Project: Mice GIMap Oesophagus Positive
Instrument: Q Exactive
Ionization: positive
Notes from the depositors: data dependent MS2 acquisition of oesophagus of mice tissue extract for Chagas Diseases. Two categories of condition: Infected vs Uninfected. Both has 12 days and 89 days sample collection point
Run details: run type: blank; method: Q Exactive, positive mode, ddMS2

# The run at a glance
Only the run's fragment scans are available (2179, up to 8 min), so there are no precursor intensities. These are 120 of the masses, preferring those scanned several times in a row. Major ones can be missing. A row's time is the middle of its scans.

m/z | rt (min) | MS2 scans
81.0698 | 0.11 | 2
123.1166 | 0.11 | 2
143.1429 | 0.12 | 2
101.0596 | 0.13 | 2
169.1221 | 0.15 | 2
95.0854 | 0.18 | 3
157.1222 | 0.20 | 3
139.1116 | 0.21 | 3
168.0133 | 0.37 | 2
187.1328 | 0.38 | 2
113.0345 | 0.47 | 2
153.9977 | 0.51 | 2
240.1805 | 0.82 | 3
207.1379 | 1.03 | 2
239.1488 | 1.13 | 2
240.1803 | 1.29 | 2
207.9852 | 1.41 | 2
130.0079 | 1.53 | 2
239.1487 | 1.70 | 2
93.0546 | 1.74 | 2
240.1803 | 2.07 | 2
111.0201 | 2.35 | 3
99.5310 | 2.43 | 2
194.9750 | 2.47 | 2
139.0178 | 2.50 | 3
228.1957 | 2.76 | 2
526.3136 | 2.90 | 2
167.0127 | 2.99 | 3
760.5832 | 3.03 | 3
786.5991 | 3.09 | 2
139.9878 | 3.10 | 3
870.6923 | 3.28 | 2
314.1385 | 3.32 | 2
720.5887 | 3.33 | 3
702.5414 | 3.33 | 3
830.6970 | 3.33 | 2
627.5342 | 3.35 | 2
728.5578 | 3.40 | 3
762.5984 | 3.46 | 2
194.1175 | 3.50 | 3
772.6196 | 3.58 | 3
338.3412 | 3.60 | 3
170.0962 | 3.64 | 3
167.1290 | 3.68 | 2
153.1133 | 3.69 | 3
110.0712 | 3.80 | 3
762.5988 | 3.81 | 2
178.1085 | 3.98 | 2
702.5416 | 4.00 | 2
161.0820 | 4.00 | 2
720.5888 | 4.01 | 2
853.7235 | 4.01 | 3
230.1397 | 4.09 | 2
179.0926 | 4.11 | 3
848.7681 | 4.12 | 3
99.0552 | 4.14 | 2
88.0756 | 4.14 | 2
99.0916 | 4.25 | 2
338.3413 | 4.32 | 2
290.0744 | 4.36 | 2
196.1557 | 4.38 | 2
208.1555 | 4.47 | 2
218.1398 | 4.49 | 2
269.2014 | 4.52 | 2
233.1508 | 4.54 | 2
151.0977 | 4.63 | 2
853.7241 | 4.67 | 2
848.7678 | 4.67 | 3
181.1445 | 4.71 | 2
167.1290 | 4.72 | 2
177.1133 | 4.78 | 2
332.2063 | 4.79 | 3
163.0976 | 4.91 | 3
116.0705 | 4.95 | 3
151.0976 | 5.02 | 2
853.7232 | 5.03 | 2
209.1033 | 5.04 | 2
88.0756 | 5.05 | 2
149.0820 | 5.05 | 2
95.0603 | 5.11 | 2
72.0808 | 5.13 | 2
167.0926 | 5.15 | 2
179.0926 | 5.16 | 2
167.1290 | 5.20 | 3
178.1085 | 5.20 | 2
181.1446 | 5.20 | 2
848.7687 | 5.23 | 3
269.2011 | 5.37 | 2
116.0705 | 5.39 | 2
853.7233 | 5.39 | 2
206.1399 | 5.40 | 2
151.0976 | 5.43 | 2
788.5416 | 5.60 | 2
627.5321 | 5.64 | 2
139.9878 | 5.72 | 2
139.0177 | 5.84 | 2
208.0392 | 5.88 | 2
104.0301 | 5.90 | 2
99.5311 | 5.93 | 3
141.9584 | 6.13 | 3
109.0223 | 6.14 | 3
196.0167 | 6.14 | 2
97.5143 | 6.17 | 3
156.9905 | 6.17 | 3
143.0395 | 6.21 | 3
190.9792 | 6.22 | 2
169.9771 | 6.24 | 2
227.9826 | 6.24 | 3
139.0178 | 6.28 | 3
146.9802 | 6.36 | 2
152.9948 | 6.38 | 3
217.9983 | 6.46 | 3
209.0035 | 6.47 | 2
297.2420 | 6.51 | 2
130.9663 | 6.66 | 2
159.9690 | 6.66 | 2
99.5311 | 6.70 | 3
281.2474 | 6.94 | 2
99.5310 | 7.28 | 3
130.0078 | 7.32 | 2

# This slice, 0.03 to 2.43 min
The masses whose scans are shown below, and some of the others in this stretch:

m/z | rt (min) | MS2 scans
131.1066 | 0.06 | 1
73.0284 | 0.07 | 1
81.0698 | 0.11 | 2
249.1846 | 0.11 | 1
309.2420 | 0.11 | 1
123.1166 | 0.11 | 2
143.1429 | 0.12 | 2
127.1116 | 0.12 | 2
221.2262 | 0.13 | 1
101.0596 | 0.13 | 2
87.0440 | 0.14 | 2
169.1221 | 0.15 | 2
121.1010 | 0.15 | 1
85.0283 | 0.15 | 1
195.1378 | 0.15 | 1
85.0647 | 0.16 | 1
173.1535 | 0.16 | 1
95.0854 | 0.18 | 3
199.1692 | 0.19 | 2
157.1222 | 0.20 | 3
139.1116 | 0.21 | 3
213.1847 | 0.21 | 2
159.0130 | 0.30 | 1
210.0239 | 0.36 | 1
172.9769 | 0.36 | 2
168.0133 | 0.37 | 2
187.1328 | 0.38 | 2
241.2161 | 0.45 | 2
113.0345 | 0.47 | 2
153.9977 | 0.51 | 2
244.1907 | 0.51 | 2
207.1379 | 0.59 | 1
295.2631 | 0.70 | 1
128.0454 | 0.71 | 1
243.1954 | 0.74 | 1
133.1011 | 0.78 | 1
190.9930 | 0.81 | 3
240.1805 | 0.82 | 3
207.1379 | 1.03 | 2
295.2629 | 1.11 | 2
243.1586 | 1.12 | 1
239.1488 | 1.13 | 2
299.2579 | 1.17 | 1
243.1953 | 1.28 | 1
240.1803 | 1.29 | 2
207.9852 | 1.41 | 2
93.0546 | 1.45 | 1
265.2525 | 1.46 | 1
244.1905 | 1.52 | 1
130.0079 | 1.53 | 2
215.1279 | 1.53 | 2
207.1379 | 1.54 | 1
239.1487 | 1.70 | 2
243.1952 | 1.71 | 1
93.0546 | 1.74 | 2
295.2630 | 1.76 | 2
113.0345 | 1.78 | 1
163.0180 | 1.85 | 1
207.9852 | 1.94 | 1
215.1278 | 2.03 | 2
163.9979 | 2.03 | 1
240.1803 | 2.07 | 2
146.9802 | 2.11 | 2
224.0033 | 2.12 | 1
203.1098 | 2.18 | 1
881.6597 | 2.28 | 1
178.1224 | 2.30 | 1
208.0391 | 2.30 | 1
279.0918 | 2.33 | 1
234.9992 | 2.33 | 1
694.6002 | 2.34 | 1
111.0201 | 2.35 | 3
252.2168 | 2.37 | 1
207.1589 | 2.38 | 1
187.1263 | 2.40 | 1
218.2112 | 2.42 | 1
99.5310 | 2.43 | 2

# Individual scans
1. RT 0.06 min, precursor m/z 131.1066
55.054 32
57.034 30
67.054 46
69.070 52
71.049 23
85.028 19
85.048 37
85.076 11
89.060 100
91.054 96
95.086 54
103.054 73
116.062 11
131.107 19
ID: Fragment formulas: 95.086 C7H11+, 69.070 C5H9+, 67.054 C5H7+, 55.054 C4H7+. Likely formula C7H14O2 ([M+H]+, ion C7H15O2+). Estimated probability 0.96.
Possible structures for C7H14O2 [M+H]+ (probability): Heptanoate, CCCCCCC(=O)O, p=0.45; other, p=0.55

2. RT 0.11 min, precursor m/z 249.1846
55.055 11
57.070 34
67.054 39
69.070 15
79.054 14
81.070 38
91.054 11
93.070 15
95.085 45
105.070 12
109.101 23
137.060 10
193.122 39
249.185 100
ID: Peaks explained: 95.085 C7H11+, 67.054 C5H7+. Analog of b-Caryophyllene oxide (C=C1CCC2OC2(C)CCC2C1CC2(C)C); mass difference +27.9949, +CO. (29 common, 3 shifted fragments) Ion C16H25O2+, neutral C16H24O2. The formula is firmer than the structure.

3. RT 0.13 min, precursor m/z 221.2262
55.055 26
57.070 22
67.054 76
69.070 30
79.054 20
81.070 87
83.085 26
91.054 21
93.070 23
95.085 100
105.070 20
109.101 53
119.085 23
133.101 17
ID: Peaks explained: 109.101 C8H13+, 95.085 C7H11+, 81.070 C6H9+, 69.070 C5H9+, 67.054 C5H7+, 55.055 C4H7+. The ion is C16H29+. Estimated probability 1.00.

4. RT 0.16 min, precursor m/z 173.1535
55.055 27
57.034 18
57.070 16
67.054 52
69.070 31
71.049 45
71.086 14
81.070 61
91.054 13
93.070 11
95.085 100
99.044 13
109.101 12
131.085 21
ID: Assigned ions: 95.085 C7H11+, 81.070 C6H9+, 71.049 C4H7O+, 69.070 C5H9+, 67.054 C5H7+, 55.055 C4H7+. The ion is C10H21O2+. Estimated probability 1.00.

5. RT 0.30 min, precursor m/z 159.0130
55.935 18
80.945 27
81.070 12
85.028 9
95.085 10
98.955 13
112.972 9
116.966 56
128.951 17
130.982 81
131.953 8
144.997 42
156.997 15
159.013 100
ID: Likely inorganic or metal-containing ion. Estimated probability 0.80.

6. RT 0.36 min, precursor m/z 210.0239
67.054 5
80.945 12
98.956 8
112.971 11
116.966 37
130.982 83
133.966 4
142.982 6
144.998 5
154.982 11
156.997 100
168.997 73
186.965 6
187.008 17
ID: Peaks explained: 168.997 C4H4ClF2N2O+, 156.997 C3H4ClF2N2O+, 154.982 C3H2ClF2N2O+, 144.998 C2H4ClF2N2O+, 142.982 C2H2ClF2N2O+, 67.054 C5H7+. Level 4: C6H7ClF2N3O+.

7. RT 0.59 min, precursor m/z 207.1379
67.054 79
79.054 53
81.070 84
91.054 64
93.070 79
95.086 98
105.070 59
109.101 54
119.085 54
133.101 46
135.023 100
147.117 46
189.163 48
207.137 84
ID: The ion is C13H19O2+. Estimated probability 0.99.

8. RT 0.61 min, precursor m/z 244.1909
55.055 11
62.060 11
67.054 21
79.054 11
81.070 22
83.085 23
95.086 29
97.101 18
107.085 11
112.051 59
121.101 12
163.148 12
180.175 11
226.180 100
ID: Fragments: 226.180 C13H24NO2+, 95.086 C7H11+, 83.085 C6H11+, 81.070 C6H9+. Likely formula C13H25NO3 ([M+H]+, ion C13H26NO3+). Estimated probability 0.80.

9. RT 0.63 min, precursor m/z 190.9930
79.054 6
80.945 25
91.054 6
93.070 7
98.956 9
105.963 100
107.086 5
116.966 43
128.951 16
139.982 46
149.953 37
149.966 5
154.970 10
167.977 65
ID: Likely inorganic or metal-containing ion. Estimated probability 0.80.

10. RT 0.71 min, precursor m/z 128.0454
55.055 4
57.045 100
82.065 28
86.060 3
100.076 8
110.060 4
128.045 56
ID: Likely formula C4H5N3O2 ([M+H]+, ion C4H6N3O2+). Estimated probability 1.00.
Possible structures for C4H5N3O2 [M+H]+ (probability): 5-Aminouracil, Nc1c[nH]c(=O)[nH]c1=O, p=0.09; 5-imino-1-methylimidazolidine-2,4-dione, CN1C(=N)C(=O)NC1=O, p=0.09; 6-Azathymine, Cc1n[nH]c(=O)[nH]c1=O, p=0.05; 2-methyliminoimidazolidine-4,5-dione, CN=C1NC(=O)C(=O)N1, p=0.04; other, p=0.73

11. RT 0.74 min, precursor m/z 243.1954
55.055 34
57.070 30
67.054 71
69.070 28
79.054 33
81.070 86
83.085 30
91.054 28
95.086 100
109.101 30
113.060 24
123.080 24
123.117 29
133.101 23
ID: Fragments: 95.086 C7H11+, 81.070 C6H9+. Likely formula C14H26O3 ([M+H]+, ion C14H27O3+). Estimated probability 0.93.

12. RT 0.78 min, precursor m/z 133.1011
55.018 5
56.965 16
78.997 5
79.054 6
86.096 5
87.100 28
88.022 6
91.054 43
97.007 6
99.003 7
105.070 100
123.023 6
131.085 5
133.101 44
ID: Fragments: 105.070 C8H9+, 91.054 C7H7+, 79.054 C6H7+. The ion is C10H13+. Estimated probability 1.00.

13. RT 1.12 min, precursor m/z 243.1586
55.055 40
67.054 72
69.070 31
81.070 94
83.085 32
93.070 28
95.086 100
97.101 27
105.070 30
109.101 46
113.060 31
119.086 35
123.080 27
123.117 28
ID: Likely formula C13H22O4 ([M+H]+, ion C13H23O4+). Estimated probability 0.82.

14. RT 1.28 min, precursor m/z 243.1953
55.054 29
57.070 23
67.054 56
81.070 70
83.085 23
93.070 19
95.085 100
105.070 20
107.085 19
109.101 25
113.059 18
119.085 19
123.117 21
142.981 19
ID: Assigned product ions: 109.101 C8H13+, 95.085 C7H11+, 83.085 C6H11+, 81.070 C6H9+, 67.054 C5H7+, 55.054 C4H7+. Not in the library, but it fragments like FA 18:2;O offset by -54.0470 = -C4H6. 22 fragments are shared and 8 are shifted. Ion C14H27O3+, neutral C14H26O3. Treat the relationship as a lead only.

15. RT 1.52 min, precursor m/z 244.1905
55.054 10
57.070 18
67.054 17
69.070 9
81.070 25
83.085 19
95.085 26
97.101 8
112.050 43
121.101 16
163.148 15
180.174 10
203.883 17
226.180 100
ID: Assigned ions: 226.180 C13H24NO2+, 95.085 C7H11+, 83.085 C6H11+, 81.070 C6H9+, 67.054 C5H7+, 57.070 C4H9+. Likely formula C13H25NO3 ([M+H]+, ion C13H26NO3+). Estimated probability 0.80.

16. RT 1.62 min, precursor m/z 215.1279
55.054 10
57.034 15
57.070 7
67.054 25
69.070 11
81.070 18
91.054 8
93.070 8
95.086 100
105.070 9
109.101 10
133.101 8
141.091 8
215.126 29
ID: Fragments: 95.086 C7H11+, 81.070 C6H9+, 67.054 C5H7+, 57.034 C3H5O+. The ion is C11H19O4+. Estimated probability 0.99.

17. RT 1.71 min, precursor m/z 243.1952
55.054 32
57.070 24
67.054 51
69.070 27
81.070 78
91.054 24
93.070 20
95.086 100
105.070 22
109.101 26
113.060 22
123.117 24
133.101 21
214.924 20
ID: Fragments: 95.086 C7H11+, 81.070 C6H9+, 67.054 C5H7+, 55.054 C4H7+. Level 3: related to FA 18:2;O, with -C4H6 (-54.0470 Da). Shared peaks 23, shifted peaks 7. Ion C14H27O3+, neutral C14H26O3. The scaffold is a hypothesis.

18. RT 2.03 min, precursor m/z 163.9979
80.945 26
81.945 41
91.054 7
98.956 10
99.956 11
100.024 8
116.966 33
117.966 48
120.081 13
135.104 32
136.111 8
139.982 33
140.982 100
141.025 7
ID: Likely inorganic or metal-containing ion. Estimated probability 0.80.

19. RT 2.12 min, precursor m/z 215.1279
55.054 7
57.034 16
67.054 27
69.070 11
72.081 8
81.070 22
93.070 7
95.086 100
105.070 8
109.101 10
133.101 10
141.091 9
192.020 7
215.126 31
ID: Fragments: 95.086 C7H11+, 67.054 C5H7+. The ion is C11H19O4+. Estimated probability 0.99.

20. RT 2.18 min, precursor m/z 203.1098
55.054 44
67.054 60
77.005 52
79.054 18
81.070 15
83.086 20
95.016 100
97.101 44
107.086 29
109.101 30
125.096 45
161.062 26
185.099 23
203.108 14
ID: The ion is C10H19O2S+. Estimated probability 0.98.

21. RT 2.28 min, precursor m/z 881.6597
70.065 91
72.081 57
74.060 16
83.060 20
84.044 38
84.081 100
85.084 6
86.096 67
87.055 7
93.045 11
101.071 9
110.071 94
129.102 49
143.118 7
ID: By mass alone: 110.071 C5H8N3+, 86.096 C5H12N+, 84.081 C5H10N+, 72.081 C4H10N+, 70.065 C4H8N+.

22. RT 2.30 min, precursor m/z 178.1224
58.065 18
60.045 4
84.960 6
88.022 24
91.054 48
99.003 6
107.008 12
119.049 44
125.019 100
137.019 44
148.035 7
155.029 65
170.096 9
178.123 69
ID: Best ion formula, uncertain: C11H16NO+. This spectrum alone may not be enough to confirm it. Some main peaks are unassigned, so the spectrum may be mixed.

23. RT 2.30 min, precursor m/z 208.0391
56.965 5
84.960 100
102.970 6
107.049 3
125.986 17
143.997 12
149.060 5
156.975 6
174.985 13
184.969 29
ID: Probably not a sample metabolite as such: calcium adduct ion, CaC7H10N3O2+. Estimated probability 0.66.

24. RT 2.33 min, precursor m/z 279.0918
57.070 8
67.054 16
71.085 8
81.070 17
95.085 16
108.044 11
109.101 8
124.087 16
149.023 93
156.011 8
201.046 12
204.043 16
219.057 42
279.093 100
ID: Best ion formula, uncertain: C18H16OP+.

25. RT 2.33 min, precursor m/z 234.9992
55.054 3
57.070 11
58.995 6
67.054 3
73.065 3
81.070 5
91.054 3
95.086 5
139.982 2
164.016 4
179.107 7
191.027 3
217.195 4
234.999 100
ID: Assigned ions: 164.016 C8H6NOS+, 58.995 C2H3S+. Likely formula C10H6N2OS2 ([M+H]+, ion C10H7N2OS2+).

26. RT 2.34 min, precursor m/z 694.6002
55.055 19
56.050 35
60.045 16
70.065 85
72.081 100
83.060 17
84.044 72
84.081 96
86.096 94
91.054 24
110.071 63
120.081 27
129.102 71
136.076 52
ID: Ranked ion formulas (unconfirmed): C41H81N3O3P+, score 0.14. By mass alone: 86.096 C5H12N+, 84.081 C5H10N+, 84.044 C4H6NO+, 72.081 C4H10N+, 70.065 C4H8N+.

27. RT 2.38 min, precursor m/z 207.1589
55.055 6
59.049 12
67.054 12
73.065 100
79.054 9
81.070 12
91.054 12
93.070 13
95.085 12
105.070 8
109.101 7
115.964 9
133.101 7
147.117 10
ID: Assigned product ions: 95.085 C7H11+, 93.070 C7H9+, 91.054 C7H7+, 73.065 C4H9O+. Likely formula C10H22O4 ([M+H]+, ion C10H23O4+). Estimated probability 0.96. Likely class: Organooxygen compounds.

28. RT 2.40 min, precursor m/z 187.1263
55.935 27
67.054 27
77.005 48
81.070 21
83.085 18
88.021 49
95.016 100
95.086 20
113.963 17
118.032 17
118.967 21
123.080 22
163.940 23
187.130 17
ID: Best ion formula, uncertain: C9H19N2S+. This spectrum alone may not be enough to confirm it. Some main peaks are unassigned, so the spectrum may be mixed.

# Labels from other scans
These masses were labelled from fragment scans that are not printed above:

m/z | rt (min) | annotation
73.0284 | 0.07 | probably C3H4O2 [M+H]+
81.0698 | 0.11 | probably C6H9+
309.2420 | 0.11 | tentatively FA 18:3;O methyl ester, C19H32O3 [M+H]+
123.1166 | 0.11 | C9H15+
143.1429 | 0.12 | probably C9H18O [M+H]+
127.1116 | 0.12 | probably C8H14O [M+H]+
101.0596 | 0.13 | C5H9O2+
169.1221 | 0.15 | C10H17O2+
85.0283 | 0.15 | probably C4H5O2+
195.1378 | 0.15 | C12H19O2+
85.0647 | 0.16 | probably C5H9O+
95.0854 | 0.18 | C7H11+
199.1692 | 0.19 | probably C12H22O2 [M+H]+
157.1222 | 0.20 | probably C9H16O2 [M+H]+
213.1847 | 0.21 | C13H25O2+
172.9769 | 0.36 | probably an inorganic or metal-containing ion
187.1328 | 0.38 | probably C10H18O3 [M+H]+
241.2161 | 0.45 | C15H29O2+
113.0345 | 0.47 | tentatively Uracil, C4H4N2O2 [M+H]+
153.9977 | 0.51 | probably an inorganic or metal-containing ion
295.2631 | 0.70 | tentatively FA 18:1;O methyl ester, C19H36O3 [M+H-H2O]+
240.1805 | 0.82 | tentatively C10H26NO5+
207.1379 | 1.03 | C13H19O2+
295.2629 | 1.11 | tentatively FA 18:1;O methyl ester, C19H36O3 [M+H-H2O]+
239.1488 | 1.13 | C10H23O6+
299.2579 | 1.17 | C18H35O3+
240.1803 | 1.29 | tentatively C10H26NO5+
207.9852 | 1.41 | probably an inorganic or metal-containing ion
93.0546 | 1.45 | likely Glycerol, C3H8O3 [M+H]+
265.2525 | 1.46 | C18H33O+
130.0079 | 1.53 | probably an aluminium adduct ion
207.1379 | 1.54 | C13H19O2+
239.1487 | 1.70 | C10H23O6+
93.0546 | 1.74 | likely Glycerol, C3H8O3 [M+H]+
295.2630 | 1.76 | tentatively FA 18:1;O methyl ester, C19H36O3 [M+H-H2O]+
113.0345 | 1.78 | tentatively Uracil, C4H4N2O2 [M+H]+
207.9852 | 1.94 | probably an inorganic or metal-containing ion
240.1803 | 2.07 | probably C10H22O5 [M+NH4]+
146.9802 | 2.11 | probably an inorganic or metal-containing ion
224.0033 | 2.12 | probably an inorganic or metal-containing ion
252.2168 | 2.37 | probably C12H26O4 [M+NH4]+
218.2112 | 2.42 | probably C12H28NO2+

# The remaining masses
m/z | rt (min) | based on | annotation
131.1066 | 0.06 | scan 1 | probably C7H14O2 [M+H]+
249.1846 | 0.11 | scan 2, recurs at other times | C16H25O2+ (perhaps background, or a peak's tail)
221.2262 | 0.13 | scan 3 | C16H29+
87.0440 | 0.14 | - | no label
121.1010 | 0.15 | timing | probably [M+H-2H2O]+ of the molecule that gives 157.1222 (C9H16O2)
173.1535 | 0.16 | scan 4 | C10H21O2+
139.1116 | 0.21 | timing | probably [M+H-H2O]+ of the molecule that gives 157.1222 (C9H16O2)
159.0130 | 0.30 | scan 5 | probably an inorganic or metal-containing ion
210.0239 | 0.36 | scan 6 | C6H7ClF2N3O+
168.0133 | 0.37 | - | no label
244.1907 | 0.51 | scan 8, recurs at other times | probably C13H25NO3 [M+H]+ (perhaps background, or a peak's tail)
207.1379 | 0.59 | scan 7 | C13H19O2+
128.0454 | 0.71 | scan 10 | probably C4H5N3O2 [M+H]+
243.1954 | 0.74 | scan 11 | probably C14H26O3 [M+H]+
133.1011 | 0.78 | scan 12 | C10H13+
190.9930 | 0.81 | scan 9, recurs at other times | probably an inorganic or metal-containing ion (perhaps background, or a peak's tail)
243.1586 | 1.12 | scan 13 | probably C13H22O4 [M+H]+
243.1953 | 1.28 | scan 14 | C14H27O3+
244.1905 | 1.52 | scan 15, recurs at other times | probably C13H25NO3 [M+H]+ (perhaps background, or a peak's tail)
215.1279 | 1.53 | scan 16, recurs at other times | C11H19O4+ (perhaps background, or a peak's tail)
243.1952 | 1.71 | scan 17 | C14H27O3+
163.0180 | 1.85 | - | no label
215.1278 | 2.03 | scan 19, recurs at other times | C11H19O4+ (perhaps background, or a peak's tail)
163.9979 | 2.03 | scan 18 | probably an inorganic or metal-containing ion
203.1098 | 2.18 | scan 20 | C10H19O2S+
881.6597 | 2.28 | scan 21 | no label
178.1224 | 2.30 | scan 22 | tentatively C11H16NO+ (the spectrum may be mixed)
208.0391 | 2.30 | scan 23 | probably a calcium adduct ion
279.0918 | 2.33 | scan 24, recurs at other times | tentatively C18H16OP+ (perhaps background, or a peak's tail)
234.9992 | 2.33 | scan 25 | probably C10H6N2OS2 [M+H]+
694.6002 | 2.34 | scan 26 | no label
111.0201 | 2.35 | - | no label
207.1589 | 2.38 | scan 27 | probably C10H22O4 [M+H]+
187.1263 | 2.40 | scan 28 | tentatively C9H19N2S+ (the spectrum may be mixed)
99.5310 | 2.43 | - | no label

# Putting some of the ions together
- At 0.20 min, 3 masses probably come from one molecule, C9H16O2: 157.1222 [M+H]+, 139.1116 [M+H-H2O]+ and 121.1010 [M+H-2H2O]+.